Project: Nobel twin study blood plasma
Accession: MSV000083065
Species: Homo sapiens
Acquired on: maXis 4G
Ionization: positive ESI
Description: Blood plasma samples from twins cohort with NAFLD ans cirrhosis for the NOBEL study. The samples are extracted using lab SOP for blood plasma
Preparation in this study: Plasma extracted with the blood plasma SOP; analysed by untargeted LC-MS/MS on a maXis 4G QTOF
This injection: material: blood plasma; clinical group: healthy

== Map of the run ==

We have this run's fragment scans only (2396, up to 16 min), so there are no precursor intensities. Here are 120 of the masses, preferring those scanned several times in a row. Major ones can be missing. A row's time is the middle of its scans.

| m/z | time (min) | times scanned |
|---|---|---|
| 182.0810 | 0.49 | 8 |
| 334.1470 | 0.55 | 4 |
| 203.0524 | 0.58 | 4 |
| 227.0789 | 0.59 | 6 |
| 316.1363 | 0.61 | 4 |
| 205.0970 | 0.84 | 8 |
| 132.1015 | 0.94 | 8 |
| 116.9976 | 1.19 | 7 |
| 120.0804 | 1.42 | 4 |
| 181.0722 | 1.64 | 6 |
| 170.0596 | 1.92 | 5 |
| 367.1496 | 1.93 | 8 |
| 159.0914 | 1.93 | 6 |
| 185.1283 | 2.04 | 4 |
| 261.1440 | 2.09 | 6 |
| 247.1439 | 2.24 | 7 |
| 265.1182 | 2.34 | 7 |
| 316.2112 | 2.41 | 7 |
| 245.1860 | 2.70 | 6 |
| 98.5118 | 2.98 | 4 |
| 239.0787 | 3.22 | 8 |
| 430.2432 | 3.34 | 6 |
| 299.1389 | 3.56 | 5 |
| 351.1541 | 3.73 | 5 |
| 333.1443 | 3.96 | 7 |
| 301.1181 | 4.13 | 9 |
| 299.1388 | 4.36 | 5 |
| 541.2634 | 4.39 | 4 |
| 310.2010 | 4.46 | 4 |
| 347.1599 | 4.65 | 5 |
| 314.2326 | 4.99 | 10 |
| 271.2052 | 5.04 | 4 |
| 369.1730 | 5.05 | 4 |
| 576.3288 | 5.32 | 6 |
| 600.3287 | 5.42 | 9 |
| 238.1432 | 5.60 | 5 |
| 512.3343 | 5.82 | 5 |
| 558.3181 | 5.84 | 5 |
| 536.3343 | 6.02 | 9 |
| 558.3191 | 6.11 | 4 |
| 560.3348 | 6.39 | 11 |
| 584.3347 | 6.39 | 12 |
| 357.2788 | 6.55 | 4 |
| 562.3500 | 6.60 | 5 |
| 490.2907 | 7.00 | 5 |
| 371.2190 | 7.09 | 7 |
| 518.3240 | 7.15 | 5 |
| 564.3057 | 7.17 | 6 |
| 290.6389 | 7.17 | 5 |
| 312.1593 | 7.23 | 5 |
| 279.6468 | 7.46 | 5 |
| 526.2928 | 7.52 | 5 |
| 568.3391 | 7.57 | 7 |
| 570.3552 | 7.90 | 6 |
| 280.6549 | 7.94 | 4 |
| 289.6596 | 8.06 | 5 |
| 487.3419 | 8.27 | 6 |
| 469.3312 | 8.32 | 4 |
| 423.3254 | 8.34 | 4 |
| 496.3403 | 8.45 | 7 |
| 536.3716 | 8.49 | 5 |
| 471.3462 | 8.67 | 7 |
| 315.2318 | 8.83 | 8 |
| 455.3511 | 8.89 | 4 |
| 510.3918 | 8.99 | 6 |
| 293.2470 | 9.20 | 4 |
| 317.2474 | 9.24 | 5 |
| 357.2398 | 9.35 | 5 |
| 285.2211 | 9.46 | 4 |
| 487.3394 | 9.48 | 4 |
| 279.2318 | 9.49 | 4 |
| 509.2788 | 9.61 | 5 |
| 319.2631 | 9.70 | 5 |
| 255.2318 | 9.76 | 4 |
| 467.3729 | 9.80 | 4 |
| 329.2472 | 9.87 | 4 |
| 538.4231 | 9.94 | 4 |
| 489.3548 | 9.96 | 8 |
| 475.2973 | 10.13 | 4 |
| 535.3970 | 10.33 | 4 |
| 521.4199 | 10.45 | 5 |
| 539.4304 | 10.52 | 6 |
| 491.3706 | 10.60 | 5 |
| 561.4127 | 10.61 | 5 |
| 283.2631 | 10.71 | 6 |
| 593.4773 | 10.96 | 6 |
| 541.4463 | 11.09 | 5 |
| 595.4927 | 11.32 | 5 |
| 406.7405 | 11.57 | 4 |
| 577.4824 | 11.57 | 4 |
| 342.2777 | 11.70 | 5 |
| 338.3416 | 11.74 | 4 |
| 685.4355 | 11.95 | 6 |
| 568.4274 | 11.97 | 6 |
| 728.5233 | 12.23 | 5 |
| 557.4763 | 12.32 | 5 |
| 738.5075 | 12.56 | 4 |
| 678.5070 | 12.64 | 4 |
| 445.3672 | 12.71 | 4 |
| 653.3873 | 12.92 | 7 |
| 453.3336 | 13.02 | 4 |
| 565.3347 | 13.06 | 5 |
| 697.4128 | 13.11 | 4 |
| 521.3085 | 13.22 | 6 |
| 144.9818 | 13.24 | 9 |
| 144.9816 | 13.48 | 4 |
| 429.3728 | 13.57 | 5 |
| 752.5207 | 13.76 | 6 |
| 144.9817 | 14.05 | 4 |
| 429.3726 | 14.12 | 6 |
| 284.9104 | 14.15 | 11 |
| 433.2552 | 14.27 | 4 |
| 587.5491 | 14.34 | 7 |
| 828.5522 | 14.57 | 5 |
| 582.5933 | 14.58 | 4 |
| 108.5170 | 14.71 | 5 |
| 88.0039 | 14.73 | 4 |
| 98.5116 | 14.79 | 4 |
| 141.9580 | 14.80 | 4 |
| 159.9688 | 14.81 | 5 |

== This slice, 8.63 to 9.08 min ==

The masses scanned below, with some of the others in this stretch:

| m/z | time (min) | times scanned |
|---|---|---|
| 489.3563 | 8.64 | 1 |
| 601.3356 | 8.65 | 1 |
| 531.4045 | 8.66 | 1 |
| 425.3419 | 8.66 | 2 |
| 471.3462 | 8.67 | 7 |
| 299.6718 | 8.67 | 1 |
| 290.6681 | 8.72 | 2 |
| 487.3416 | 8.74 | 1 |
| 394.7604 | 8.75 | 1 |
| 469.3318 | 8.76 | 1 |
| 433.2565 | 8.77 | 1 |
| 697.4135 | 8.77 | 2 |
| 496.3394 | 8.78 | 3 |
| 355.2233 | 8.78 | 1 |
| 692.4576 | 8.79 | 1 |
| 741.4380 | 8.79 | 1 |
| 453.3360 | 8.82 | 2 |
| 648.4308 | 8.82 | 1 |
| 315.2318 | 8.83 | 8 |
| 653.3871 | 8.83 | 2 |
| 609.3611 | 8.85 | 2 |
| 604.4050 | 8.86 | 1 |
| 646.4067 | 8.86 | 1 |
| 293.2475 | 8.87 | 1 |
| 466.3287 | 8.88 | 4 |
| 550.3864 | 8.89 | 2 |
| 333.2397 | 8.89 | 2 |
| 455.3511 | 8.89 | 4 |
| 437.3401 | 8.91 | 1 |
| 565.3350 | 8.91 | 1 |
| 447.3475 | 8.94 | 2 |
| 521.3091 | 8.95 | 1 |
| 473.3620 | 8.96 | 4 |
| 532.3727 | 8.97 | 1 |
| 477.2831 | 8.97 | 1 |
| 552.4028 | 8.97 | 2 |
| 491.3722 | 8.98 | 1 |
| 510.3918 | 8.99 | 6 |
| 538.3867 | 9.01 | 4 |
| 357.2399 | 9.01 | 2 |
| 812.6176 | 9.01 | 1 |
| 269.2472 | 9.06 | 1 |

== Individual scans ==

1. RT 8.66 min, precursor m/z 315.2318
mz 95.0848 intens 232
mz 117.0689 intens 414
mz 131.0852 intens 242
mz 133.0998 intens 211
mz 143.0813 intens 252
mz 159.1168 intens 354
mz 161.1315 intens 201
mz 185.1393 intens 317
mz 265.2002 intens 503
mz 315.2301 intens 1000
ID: Composition C21H31O2+; not identified further.

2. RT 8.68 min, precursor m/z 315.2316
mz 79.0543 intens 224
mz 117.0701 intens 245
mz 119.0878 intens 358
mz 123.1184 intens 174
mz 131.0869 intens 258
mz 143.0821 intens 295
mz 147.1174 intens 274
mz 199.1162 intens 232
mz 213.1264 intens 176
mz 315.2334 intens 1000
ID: By mass alone: 117.0701 C9H9+, 79.0543 C6H7+.

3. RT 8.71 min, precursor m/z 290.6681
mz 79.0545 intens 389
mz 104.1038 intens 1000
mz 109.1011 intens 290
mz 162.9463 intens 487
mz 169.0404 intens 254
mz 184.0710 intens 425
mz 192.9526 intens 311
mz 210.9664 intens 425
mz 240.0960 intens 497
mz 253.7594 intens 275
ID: By mass alone: 79.0545 C6H7+.

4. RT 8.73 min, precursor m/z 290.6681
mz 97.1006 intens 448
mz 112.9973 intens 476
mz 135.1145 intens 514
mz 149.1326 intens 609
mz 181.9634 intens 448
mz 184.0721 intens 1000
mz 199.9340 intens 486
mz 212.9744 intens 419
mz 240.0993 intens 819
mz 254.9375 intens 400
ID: Unknown.

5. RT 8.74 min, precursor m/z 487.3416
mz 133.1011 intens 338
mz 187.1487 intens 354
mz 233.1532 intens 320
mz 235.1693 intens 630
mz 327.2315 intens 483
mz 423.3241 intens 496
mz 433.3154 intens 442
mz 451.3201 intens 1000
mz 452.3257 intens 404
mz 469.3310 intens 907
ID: Ion C30H47O5+, likely [M+H]+ of C30H46O5; structure open.
Peak formulas, by exact mass:
133.1011 = C10H13+
233.1532 = C15H21O2+
235.1693 = C15H23O2+
327.2315 = C22H31O2+ loss of C8H16O3
423.3241 = C29H43O2+ loss of CH2O2 + H2O
451.3201 = C30H43O3+ loss of 2 H2O
469.3310 = C30H45O4+ loss of H2O
Chance of each structure:
0.07 Arjungenin, CC1(C)CCC2(C(=O)O)CCC3(C)C(=CCC4C5(C)CC(O)C(O)C(C)(CO)C5CCC43C)C2C1O as [M+H-H2O]+
0.06 actinidic acid, C=C1CCC2(C(=O)O)CCC3(C)C(=CCC4C5(C)CC(O)C(O)C(C)(CO)C5CCC43C)C2C1C as [M+H]+
0.87 other

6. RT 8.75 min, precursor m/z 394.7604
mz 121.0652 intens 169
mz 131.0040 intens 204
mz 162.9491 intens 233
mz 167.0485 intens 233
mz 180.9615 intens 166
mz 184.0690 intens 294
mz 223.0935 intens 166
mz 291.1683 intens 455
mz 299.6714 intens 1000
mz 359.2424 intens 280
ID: No annotation.

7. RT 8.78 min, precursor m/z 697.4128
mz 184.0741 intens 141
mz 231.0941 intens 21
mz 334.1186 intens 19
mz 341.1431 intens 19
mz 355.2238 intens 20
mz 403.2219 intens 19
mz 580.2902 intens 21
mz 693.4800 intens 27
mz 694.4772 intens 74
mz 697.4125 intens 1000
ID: Unassigned.

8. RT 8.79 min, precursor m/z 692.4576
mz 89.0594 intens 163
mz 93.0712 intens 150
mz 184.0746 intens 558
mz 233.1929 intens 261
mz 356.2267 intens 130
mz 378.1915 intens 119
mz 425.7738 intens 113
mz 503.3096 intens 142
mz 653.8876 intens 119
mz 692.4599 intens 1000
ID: By mass alone: 89.0594 C4H9O2+.

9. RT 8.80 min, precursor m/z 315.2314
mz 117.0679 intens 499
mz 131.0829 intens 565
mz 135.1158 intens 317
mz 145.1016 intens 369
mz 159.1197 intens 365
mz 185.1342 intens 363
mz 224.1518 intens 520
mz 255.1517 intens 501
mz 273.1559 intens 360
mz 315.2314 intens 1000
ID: Ion formula probably C21H31O2+. Much of the strong signal is not assigned to this ion.

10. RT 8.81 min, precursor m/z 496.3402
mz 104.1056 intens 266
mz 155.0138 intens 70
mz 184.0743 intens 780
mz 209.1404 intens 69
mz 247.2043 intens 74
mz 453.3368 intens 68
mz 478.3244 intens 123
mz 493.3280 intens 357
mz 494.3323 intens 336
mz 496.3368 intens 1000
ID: Composition C24H51NO7P+; not identified further.

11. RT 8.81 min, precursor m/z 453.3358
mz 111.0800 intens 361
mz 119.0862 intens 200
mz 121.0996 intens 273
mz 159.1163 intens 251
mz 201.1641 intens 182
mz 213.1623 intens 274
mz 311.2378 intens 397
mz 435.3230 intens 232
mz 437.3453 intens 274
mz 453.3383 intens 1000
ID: By mass alone: 159.1163 C12H15+, 111.0800 C7H11O+.

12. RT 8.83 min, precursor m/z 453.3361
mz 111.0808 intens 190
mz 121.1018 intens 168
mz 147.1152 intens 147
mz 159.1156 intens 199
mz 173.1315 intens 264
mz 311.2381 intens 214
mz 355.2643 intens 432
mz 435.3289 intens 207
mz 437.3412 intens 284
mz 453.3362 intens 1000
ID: Composition C30H45O3+; not identified further.

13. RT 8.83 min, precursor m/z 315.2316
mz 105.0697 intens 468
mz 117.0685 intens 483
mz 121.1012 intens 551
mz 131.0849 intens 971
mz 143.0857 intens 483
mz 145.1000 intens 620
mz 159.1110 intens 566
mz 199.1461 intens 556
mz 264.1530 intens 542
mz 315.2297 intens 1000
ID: Composition C21H31O2+; not identified further. Much of the strong signal is not assigned to this ion.

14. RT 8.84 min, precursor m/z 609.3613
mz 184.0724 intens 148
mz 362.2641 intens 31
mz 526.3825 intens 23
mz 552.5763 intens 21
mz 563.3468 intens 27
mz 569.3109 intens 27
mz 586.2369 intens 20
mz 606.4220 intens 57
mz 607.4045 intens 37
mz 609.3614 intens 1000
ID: No annotation.

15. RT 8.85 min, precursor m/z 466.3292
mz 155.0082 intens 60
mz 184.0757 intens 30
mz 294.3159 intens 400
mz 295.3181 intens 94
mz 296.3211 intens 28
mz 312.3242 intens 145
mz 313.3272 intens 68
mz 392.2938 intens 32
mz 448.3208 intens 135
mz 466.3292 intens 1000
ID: Composition C23H49NO6P+; not identified further. This scan alone may not settle the call.

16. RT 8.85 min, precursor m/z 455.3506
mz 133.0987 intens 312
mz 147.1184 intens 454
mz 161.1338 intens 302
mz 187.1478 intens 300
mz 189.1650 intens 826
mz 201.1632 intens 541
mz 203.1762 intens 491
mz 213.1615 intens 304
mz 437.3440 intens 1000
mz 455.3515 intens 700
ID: Ion formula probably C30H47O3+.

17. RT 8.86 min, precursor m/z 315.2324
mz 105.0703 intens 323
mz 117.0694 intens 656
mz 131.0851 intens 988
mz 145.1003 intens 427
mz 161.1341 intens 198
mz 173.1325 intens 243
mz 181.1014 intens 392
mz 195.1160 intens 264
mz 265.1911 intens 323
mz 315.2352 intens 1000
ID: By mass alone: 173.1325 C13H17+, 145.1003 C11H13+, 131.0851 C10H11+, 117.0694 C9H9+.

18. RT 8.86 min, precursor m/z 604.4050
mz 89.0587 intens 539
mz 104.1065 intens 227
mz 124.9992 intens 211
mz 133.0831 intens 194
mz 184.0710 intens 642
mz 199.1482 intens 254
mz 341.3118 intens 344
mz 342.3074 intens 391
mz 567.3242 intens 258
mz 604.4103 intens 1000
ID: By mass alone: 104.1065 C5H14NO+.

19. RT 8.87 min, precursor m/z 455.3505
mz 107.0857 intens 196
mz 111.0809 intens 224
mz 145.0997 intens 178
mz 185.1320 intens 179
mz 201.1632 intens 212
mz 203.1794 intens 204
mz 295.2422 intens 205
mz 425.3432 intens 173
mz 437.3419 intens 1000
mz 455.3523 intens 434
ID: Ion C30H47O3+, likely [M+H]+ of C30H46O3; structure open.
Peak formulas, by exact mass:
107.0857 = C8H11+
111.0809 = C7H11O+
185.1320 = C14H17+
201.1632 = C15H21+
203.1794 = C15H23+
295.2422 = C22H31+ loss of C8H16O3
455.3523 = C30H47O3+ (precursor)
Chance of each structure for C30H46O3 [M+H]+:
0.08 3-epidehydrotrametenolic acid, CC(C)=CCCC(C(=O)O)C1CCC2(C)C3=CCC4C(C)(CCC(O)C4(C)C)C3=CCC12C
0.06 Ganoderic Acid Y, CC(=CCCC(C)C1CCC2(C)C3=CCC4C(C)(CCC(O)C4(C)C)C3=CCC12C)C(=O)O
0.86 other

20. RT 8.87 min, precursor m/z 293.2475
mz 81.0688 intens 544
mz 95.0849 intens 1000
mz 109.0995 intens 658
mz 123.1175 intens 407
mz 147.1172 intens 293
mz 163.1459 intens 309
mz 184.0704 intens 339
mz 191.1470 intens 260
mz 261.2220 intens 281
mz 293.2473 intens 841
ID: By mass alone: 95.0849 C7H11+.

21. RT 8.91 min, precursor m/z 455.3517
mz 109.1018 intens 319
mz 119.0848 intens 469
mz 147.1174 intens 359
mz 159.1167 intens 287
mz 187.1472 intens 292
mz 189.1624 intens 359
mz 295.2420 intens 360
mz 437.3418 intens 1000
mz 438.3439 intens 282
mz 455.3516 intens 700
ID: Composition C30H47O3+; not identified further.
Peak formulas, by exact mass:
109.1018 = C8H13+
119.0848 = C9H11+
159.1167 = C12H15+
187.1472 = C14H19+
189.1624 = C14H21+
295.2420 = C22H31+ loss of C8H16O3
437.3418 = C30H45O2+ loss of H2O
455.3516 = C30H47O3+ (precursor)

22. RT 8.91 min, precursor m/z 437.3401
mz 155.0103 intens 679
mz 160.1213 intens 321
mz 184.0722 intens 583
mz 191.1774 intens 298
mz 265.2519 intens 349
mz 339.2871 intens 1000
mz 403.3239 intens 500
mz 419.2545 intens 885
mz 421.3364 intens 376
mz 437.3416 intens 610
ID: No annotation.

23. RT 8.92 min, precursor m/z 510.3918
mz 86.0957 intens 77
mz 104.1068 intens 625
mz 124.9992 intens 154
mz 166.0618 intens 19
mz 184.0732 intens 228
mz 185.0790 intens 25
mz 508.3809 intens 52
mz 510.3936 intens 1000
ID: Level 3: C26H56NO6P | [M+H]+ | LPC O-18:0 or isomer.
Peak formulas, by exact mass:
86.0957 = C5H12N+
104.1068 = C5H14NO+
124.9992 = C2H6O4P+
166.0618 = C5H13NO3P+
184.0732 = C5H15NO4P+
510.3936 = C26H57NO6P+ (precursor)

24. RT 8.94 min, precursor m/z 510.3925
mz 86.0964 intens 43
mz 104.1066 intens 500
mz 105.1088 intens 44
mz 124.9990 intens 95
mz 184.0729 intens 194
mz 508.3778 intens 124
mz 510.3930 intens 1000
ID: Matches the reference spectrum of LPC O-18:0: C26H56NO6P, ion [M+H]+.
Peak formulas, by exact mass:
86.0964 = C5H12N+
104.1066 = C5H14NO+
124.9990 = C2H6O4P+
184.0729 = C5H15NO4P+
510.3930 = C26H57NO6P+ (precursor)

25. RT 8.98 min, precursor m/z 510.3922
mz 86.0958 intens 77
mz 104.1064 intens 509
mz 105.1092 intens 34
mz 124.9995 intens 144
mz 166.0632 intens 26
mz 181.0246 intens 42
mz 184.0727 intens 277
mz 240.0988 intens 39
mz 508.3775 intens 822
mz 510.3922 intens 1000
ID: Composition C26H57NO6P+; not identified further. Class: Glycerophospholipids.
Peak formulas, by exact mass:
86.0958 = C5H12N+
104.1064 = C5H14NO+
124.9995 = C2H6O4P+
181.0246 = C5H10O5P+
184.0727 = C5H15NO4P+
240.0988 = C8H19NO5P+
510.3922 = C26H57NO6P+ (precursor)

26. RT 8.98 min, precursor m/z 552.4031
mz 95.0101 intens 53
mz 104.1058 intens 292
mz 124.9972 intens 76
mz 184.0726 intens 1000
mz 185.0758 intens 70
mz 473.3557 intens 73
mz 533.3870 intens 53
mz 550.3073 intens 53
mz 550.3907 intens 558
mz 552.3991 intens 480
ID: Level 3: LPC 20:0 | C28H58NO7P | [M+H]+.
Peak formulas, by exact mass:
104.1058 = C5H14NO+
184.0726 = C5H15NO4P+
552.3991 = C28H59NO7P+ (precursor)

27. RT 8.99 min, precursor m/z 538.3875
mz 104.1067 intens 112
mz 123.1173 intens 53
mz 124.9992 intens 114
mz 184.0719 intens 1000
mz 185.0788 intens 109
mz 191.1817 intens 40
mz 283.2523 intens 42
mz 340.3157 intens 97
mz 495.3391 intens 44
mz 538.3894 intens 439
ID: [M+H]+ of LPC 19:0, C27H56NO7P (rule-based lipid annotation). The spectrum gives chain length, not branching or attachment site.
Peak formulas, by exact mass:
104.1067 = C5H14NO+
123.1173 = C9H15+
124.9992 = C2H6O4P+
184.0719 = C5H15NO4P+
538.3894 = C27H57NO7P+ (precursor)

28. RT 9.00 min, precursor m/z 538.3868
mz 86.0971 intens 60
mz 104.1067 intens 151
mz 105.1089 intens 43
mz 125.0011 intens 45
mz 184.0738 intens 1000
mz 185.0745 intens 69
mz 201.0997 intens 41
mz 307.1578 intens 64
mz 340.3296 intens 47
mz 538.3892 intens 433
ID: Lipid: LPC 19:0 (C27H56NO7P, [M+H]+). The spectrum gives chain length, not branching or attachment site.
Peak formulas, by exact mass:
86.0971 = C5H12N+
104.1067 = C5H14NO+
538.3892 = C27H57NO7P+ (precursor)

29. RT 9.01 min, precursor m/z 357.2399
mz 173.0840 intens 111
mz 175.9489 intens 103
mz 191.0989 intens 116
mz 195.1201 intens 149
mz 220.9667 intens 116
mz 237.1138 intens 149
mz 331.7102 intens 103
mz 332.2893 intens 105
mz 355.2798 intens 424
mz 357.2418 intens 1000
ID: Unassigned.

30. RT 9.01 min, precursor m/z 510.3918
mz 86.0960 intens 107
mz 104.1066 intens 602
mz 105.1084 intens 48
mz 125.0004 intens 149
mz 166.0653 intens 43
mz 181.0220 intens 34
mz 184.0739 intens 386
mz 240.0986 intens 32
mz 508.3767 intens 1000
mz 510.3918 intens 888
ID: Composition C26H57NO6P+; not identified further.

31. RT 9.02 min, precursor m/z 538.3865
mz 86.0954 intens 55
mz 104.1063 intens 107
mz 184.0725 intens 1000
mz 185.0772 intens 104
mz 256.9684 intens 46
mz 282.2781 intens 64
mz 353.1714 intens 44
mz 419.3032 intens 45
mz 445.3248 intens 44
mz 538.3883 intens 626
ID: lysophosphatidylcholine; LPC 19:0; C27H56NO7P; [M+H]+.
Peak formulas, by exact mass:
86.0954 = C5H12N+
104.1063 = C5H14NO+
184.0725 = C5H15NO4P+
282.2781 = C18H36NO+
353.1714 = C15H30O7P+ loss of C12H27N
538.3883 = C27H57NO7P+ (precursor)

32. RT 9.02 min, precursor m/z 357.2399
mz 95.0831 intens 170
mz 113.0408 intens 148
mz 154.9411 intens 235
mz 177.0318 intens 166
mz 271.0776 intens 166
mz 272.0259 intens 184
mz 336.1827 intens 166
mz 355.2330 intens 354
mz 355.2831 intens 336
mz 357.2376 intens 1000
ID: Ion formula probably C21H34NaO3+. This scan alone may not settle the call. Much of the strong signal is not assigned to this ion.

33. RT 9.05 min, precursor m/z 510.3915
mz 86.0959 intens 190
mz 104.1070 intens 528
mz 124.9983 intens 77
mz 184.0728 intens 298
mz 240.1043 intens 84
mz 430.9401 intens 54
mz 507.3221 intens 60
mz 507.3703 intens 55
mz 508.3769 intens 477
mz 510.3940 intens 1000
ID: By mass alone: 104.1070 C5H14NO+, 86.0959 C5H12N+.

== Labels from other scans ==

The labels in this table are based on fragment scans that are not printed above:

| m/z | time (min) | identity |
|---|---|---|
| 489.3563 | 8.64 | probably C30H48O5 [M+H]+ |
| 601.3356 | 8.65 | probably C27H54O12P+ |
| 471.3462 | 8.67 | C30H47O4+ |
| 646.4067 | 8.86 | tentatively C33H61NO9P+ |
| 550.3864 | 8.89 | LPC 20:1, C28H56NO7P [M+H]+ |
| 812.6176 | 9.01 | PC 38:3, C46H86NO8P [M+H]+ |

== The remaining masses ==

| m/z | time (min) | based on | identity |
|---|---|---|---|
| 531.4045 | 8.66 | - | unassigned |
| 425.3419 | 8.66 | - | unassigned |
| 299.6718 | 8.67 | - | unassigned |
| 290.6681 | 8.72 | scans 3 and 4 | unassigned |
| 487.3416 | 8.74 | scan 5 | probably C30H46O5 [M+H]+ |
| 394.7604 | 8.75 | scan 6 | unassigned |
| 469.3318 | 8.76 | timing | probably [M+H-H2O]+ of the molecule that gives 487.3416 (C30H46O5) |
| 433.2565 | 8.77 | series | probably an ethoxylated polymer, one of a series with steps of C2H4O |
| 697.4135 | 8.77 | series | probably an ethoxylated polymer, one of a series with steps of C2H4O |
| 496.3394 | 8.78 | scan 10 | probably C24H51NO7P+ |
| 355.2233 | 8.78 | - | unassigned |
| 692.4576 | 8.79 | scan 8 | unassigned |
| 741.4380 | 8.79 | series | probably an ethoxylated polymer, one of a series with steps of C2H4O |
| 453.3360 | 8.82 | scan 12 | probably C30H45O3+ |
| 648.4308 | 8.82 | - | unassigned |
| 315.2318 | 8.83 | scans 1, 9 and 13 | probably C21H31O2+ |
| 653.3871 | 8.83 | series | probably an ethoxylated polymer, one of a series with steps of C2H4O |
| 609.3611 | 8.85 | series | probably an ethoxylated polymer, one of a series with steps of C2H4O |
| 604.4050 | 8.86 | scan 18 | unassigned |
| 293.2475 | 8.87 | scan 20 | unassigned |
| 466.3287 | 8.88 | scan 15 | probably C23H49NO6P+ |
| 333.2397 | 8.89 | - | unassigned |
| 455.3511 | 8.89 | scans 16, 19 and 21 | probably C30H46O3 [M+H]+ |
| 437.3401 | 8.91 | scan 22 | unassigned |
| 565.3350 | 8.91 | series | probably an ethoxylated polymer, one of a series with steps of C2H4O |
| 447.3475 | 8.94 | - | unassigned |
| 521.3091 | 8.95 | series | probably an ethoxylated polymer, one of a series with steps of C2H4O |
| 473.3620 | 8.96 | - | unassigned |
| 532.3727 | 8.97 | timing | probably [M+Na]+ of the molecule that gives 510.3918 (putatively LPC O-18:0) |
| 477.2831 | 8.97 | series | probably an ethoxylated polymer, one of a series with steps of C2H4O |
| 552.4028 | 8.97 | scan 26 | LPC 20:0, C28H58NO7P [M+H]+ |
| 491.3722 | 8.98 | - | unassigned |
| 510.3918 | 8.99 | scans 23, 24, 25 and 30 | putatively LPC O-18:0, C26H56NO6P [M+H]+ |
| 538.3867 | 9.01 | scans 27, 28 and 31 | LPC 19:0, C27H56NO7P [M+H]+ |
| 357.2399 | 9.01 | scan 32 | tentatively C21H34NaO3+ (the spectrum may be mixed) |
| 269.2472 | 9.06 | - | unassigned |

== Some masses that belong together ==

- At 8.74 min, 2 masses probably come from one molecule, C30H46O5: 487.3416 [M+H]+ and 469.3318 [M+H-H2O]+.
- At 8.99 min, 2 masses probably come from one molecule, putatively LPC O-18:0 (C26H56NO6P): 510.3918 [M+H]+ and 532.3727 [M+Na]+.